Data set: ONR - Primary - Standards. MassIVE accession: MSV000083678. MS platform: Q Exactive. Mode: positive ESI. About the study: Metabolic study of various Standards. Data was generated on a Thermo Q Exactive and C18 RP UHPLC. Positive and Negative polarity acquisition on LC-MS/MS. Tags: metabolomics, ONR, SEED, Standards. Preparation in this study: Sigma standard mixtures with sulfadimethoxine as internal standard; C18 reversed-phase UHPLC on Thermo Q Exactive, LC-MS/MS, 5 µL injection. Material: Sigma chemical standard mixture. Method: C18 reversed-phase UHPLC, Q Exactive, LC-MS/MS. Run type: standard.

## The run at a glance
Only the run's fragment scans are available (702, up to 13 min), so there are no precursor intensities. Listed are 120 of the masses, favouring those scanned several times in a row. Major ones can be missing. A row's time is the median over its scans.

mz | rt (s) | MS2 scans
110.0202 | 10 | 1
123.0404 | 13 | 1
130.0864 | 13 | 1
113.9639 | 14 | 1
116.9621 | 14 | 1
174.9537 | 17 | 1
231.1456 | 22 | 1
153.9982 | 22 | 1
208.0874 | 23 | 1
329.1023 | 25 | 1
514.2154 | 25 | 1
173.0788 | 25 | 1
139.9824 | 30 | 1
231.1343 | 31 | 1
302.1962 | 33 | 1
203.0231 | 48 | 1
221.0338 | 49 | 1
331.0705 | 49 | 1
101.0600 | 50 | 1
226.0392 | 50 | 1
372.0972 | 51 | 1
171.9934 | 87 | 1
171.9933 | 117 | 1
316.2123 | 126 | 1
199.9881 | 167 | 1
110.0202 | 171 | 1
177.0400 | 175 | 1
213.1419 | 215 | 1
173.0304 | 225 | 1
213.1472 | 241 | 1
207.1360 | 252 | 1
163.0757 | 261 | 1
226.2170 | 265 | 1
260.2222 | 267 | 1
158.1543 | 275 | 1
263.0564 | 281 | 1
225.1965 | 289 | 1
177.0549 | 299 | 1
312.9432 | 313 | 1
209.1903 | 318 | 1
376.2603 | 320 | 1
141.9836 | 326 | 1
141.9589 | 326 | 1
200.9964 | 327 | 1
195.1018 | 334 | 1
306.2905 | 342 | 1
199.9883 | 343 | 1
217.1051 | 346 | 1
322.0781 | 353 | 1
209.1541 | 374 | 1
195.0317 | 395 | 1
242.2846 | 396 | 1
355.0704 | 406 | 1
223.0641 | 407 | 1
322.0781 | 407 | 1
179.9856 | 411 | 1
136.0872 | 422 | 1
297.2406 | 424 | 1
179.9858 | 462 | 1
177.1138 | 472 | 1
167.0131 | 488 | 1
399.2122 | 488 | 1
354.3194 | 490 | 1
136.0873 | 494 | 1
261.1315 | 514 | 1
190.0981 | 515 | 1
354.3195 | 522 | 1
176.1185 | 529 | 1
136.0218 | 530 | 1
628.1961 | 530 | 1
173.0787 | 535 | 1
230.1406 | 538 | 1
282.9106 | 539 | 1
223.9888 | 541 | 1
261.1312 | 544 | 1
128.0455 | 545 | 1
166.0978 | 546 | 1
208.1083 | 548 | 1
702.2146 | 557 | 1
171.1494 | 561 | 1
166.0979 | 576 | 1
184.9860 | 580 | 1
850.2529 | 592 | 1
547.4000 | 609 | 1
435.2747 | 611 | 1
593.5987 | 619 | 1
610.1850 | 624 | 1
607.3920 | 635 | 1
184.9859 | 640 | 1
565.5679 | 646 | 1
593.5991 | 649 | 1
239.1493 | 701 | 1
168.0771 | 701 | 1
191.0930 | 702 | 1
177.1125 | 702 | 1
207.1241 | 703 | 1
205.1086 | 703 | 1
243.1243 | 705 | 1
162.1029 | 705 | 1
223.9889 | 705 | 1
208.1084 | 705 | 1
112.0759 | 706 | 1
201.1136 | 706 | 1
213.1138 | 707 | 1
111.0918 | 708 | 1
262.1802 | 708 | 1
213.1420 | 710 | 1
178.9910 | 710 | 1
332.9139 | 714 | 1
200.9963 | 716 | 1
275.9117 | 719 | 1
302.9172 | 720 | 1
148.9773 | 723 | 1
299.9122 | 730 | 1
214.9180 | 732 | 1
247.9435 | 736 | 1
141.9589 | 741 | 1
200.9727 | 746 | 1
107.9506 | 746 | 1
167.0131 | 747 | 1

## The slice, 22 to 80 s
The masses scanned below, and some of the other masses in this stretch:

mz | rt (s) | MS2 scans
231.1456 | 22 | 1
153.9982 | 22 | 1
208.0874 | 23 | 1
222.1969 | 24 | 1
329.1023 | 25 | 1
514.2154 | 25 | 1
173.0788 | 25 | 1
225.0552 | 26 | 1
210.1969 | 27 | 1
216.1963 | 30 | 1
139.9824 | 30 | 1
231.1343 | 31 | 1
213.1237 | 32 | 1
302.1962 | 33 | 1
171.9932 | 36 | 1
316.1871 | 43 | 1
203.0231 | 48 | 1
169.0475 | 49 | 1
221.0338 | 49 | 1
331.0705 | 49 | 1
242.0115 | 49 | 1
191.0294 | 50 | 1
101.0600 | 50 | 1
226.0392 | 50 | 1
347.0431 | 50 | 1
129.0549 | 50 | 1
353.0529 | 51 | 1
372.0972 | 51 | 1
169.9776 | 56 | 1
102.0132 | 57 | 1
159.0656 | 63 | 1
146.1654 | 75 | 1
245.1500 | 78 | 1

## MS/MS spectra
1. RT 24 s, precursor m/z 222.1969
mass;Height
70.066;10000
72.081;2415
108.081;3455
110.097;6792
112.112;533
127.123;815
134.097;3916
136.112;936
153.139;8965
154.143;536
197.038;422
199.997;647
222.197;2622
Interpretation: The ion is C13H24N3+. Confidence 1.00.
Assigned peaks:
70.066: C4H8N+
72.081: C4H10N+
108.081: C7H10N+
110.097: C7H12N+
112.112: C7H14N+
127.123: C7H15N2+ (loss of C6H9N)
134.097: C9H12N+ (loss of C4H12N2)
136.112: C9H14N+ (loss of C4H10N2)
153.139: C9H17N2+ (loss of C4H7N)
222.197: C13H24N3+ (precursor)

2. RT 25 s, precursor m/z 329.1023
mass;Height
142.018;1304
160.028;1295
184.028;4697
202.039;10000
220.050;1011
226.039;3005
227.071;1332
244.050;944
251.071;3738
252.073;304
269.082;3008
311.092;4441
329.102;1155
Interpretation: Precursor loses H2O to 311.092, C2H4O2 to 269.082.

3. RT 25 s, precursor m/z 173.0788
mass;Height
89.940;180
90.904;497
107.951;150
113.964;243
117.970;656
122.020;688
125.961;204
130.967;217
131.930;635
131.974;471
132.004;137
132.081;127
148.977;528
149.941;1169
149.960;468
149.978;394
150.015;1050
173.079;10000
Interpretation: Best ion formula, uncertain: C6H14NaO4+. This ion alone may not settle the call.

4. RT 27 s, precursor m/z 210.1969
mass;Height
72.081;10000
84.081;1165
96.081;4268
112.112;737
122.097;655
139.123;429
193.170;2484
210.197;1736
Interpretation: C12H24N3+; most likely C12H23N3 as [M+H]+. No structure assigned. Confidence 0.87.
Assigned peaks:
72.081: C4H10N+
84.081: C5H10N+
96.081: C6H10N+
112.112: C7H14N+ (loss of C5H10N2)
122.097: C8H12N+ (loss of C4H12N2)
139.123: C8H15N2+ (loss of C4H9N)
193.170: C12H21N2+ (loss of NH3)
210.197: C12H24N3+ (precursor)

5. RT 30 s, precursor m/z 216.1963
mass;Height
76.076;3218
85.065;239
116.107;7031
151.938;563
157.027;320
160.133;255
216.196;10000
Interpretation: C12H26NO2+; most likely C12H25NO2 as [M+H]+. No structure assigned. Confidence 0.99.
Assigned peaks:
76.076: C3H10NO+
116.107: C6H14NO+
216.196: C12H26NO2+ (precursor)

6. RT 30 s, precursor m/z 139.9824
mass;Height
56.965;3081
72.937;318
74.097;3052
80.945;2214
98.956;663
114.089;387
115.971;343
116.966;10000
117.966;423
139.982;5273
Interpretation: Likely inorganic or metal-containing ion. Confidence 0.80.

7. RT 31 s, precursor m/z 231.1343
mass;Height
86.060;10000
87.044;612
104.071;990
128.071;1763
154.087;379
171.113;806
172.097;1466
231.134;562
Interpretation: Tentatively 4-(4-acetamidobutanoylamino)butanoic acid, CC(=O)NCCCC(=O)NCCCC(=O)O (C10H18N2O4, [M+H]+). Confidence 0.55.
Possible structures for C10H18N2O4 [M+H]+ (probability):
4-(4-acetamidobutanoylamino)butanoic acid, CC(=O)NCCCC(=O)NCCCC(=O)O 55%
something else 45%
Assigned peaks:
86.060: C4H8NO+
87.044: C4H7O2+
104.071: C4H10NO2+
128.071: C6H10NO2+
171.113: C8H15N2O2+ (loss of C2H4O2)
172.097: C8H14NO3+ (loss of C2H5NO)
231.134: C10H19N2O4+ (precursor)

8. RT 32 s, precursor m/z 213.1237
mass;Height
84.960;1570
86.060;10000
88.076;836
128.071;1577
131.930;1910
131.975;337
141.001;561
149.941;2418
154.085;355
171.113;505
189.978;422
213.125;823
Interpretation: C10H17N2O3+; most likely C10H16N2O3 as [M+H]+. No structure assigned. Confidence 0.74.
Assigned peaks:
86.060: C4H8NO+
88.076: C4H10NO+
128.071: C6H10NO2+ (loss of C4H7NO)
171.113: C8H15N2O2+ (loss of C2H2O)
213.125: C10H17N2O3+ (precursor)

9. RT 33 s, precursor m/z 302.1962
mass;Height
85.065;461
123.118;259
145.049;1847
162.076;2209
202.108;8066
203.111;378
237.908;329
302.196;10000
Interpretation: Likely CC1(C)CC(O)CC(C)(C)N1CCOC(=O)CCC(=O)O (C15H27NO5, [M+H]+). Confidence 0.73.
Possible structures for C15H27NO5 [M+H]+ (probability):
CC1(C)CC(O)CC(C)(C)N1CCOC(=O)CCC(=O)O 73%
something else 27%
Assigned peaks:
85.065: C5H9O+
145.049: C6H9O4+ from *CCOC(=O)CCC(=O)O
162.076: C6H12NO4+
202.108: C9H16NO4+
302.196: C15H28NO5+ (precursor)

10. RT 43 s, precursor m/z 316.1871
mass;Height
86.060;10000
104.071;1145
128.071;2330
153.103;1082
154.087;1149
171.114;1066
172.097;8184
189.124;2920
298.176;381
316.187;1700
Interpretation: Best formula C14H25N3O5 as [M+H]+; not identified further.
Assigned peaks:
86.060: C4H8NO+
104.071: C4H10NO2+
128.071: C6H10NO2+
153.103: C8H13N2O+
154.087: C8H12NO2+
171.114: C8H15N2O2+
172.097: C8H14NO3+
189.124: C8H17N2O3+
316.187: C14H26N3O5+ (precursor)

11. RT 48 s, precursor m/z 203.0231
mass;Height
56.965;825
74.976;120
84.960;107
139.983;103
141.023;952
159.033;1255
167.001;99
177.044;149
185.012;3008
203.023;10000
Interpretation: Reads as calcium adduct ion (CaC6H11O5+). Confidence 0.80.

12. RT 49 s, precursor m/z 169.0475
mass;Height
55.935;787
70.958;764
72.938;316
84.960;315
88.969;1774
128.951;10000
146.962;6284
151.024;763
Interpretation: The ion is C6H10NaO4+. This ion alone may not settle the call. Much of the strong signal is not assigned to this ion.

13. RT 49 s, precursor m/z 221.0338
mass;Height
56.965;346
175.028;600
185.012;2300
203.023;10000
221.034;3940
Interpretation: Likely metal adduct ion. Confidence 0.81.

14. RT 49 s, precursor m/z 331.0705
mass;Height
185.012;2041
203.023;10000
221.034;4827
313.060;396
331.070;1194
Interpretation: Precursor loses C6H10O4 to 185.012. Tentative formulas, best first: C10H21O8P2+ 0.54. Top candidate: [M+H]+ of C10H20O8P2. If C10H21O8P2+: fragment formulas: 221.034 C4H15O6P2+, 203.023 C4H13O5P2+, 185.012 C4H11O4P2+.

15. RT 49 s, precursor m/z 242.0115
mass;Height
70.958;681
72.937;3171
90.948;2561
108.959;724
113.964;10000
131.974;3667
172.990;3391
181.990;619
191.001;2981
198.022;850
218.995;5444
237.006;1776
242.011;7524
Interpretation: Reads as iron adduct ion (FeC8H12NO4+). Confidence 0.79.

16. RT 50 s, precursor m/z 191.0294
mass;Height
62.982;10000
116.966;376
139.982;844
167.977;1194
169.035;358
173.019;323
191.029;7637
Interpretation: Likely inorganic or metal-containing ion. Confidence 0.65.

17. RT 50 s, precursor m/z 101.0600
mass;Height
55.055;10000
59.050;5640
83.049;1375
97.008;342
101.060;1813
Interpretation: C5H9O2+; most likely C5H8O2 as [M+H]+. No structure assigned. Confidence 0.95.
Possible structures for C5H8O2 [M+H]+ (probability):
5-valerolactone, O=C1CCCCO1 47%
pent-2-enoic acid, CCC=CC(=O)O 9%
4-ethyloxetan-2-one, CCC1CC(=O)O1 5%
something else 39%
Assigned peaks:
55.055: C4H7+ (loss of CH2O2)
59.050: C3H7O+ (loss of C2H2O)
83.049: C5H7O+ (loss of H2O)
101.060: C5H9O2+ (precursor)

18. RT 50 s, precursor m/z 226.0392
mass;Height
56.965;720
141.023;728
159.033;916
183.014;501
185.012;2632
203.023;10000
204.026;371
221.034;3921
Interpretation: Likely metal adduct ion. Confidence 0.80.

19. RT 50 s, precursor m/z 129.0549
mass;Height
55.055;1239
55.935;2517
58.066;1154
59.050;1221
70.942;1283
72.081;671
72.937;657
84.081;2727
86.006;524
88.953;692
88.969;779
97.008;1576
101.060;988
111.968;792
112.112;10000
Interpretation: Precursor loses C2H2O3 to 55.055.

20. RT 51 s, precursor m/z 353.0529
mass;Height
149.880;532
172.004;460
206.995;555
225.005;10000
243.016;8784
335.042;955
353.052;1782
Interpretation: Tentative formulas, best first: C14H14N2O7P+ 0.54. Top candidate: [M+H]+ of C14H13N2O7P. If C14H14N2O7P+: fragment formulas: 335.042 C14H12N2O6P+, 243.016 C8H8N2O5P+, 225.005 C8H6N2O4P+.

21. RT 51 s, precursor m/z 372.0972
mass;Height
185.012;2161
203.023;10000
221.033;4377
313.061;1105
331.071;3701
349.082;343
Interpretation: Tentative formulas, best first: C12H24NO8P2+ 0.11.

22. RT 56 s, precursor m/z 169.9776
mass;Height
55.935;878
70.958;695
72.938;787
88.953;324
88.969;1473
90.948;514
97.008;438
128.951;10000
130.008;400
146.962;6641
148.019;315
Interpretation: Likely inorganic or metal-containing ion. Confidence 0.80.

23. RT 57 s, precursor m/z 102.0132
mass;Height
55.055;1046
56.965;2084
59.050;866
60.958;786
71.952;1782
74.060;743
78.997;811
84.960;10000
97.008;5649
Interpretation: Likely inorganic or metal-containing ion. Confidence 0.80.

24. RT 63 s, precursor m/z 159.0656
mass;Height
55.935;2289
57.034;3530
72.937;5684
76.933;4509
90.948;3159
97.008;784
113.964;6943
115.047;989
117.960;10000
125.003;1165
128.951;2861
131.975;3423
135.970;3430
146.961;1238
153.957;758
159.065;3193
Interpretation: Best ion formula, uncertain: C7H11O4+. The call may need more than this one scan. Much of the strong signal is not assigned to this ion.

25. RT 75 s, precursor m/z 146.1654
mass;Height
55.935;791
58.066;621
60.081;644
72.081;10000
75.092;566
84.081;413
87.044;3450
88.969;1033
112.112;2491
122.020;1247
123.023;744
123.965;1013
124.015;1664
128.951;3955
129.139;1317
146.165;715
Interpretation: Likely spermidine, NCCCCNCCCN (C7H19N3, [M+H]+). Much of the strong signal is not assigned to this ion.

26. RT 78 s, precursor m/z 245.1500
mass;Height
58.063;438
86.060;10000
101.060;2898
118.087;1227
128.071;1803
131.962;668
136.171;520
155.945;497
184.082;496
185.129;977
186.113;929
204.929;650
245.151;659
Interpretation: C11H21N2O4+; most likely C11H20N2O4 as [M+H]+. No structure assigned. Confidence 0.96.
Assigned peaks:
86.060: C4H8NO+
101.060: C5H9O2+
118.087: C5H12NO2+
128.071: C6H10NO2+
185.129: C9H17N2O2+ (loss of C2H4O2)
186.113: C9H16NO3+ (loss of C2H5NO)
245.151: C11H21N2O4+ (precursor)

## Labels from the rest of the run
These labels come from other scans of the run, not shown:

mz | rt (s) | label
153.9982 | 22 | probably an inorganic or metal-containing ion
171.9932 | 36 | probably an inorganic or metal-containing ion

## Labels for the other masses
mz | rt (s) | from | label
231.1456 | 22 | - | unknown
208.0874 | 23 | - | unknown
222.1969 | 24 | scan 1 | C13H24N3+
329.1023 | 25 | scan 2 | unknown
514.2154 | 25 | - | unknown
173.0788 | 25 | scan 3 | tentatively C6H14NaO4+
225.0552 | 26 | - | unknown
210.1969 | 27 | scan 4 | probably C12H23N3 [M+H]+
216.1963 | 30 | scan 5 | probably C12H25NO2 [M+H]+
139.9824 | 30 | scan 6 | probably an inorganic or metal-containing ion
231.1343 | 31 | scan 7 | tentatively 4-(4-acetamidobutanoylamino)butanoic acid, C10H18N2O4 [M+H]+
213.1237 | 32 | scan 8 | probably C10H16N2O3 [M+H]+
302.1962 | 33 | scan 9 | likely CC1(C)CC(O)CC(C)(C)N1CCOC(=O)CCC(=O)O, C15H27NO5 [M+H]+, usually a lab contaminant
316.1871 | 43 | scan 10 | probably C14H25N3O5 [M+H]+
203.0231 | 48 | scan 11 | probably a calcium adduct ion
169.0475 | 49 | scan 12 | probably C6H10NaO4+ (the spectrum may be mixed)
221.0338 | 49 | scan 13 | probably a metal adduct ion
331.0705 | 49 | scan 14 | unknown
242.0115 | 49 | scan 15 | probably an iron adduct ion
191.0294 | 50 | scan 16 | probably an inorganic or metal-containing ion
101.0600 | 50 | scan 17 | probably C5H8O2 [M+H]+
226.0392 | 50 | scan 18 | probably a metal adduct ion
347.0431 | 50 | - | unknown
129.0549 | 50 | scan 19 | unknown
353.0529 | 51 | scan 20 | unknown
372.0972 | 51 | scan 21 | unknown
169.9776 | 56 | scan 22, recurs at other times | probably an inorganic or metal-containing ion (perhaps background, or a peak's tail)
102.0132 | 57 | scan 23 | probably an inorganic or metal-containing ion
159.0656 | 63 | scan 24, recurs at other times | tentatively C7H11O4+ (the spectrum may be mixed) (perhaps background, or a peak's tail)
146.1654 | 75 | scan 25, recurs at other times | likely spermidine, C7H19N3 [M+H]+ (the spectrum may be mixed) (perhaps background, or a peak's tail)
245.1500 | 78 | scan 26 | probably C11H20N2O4 [M+H]+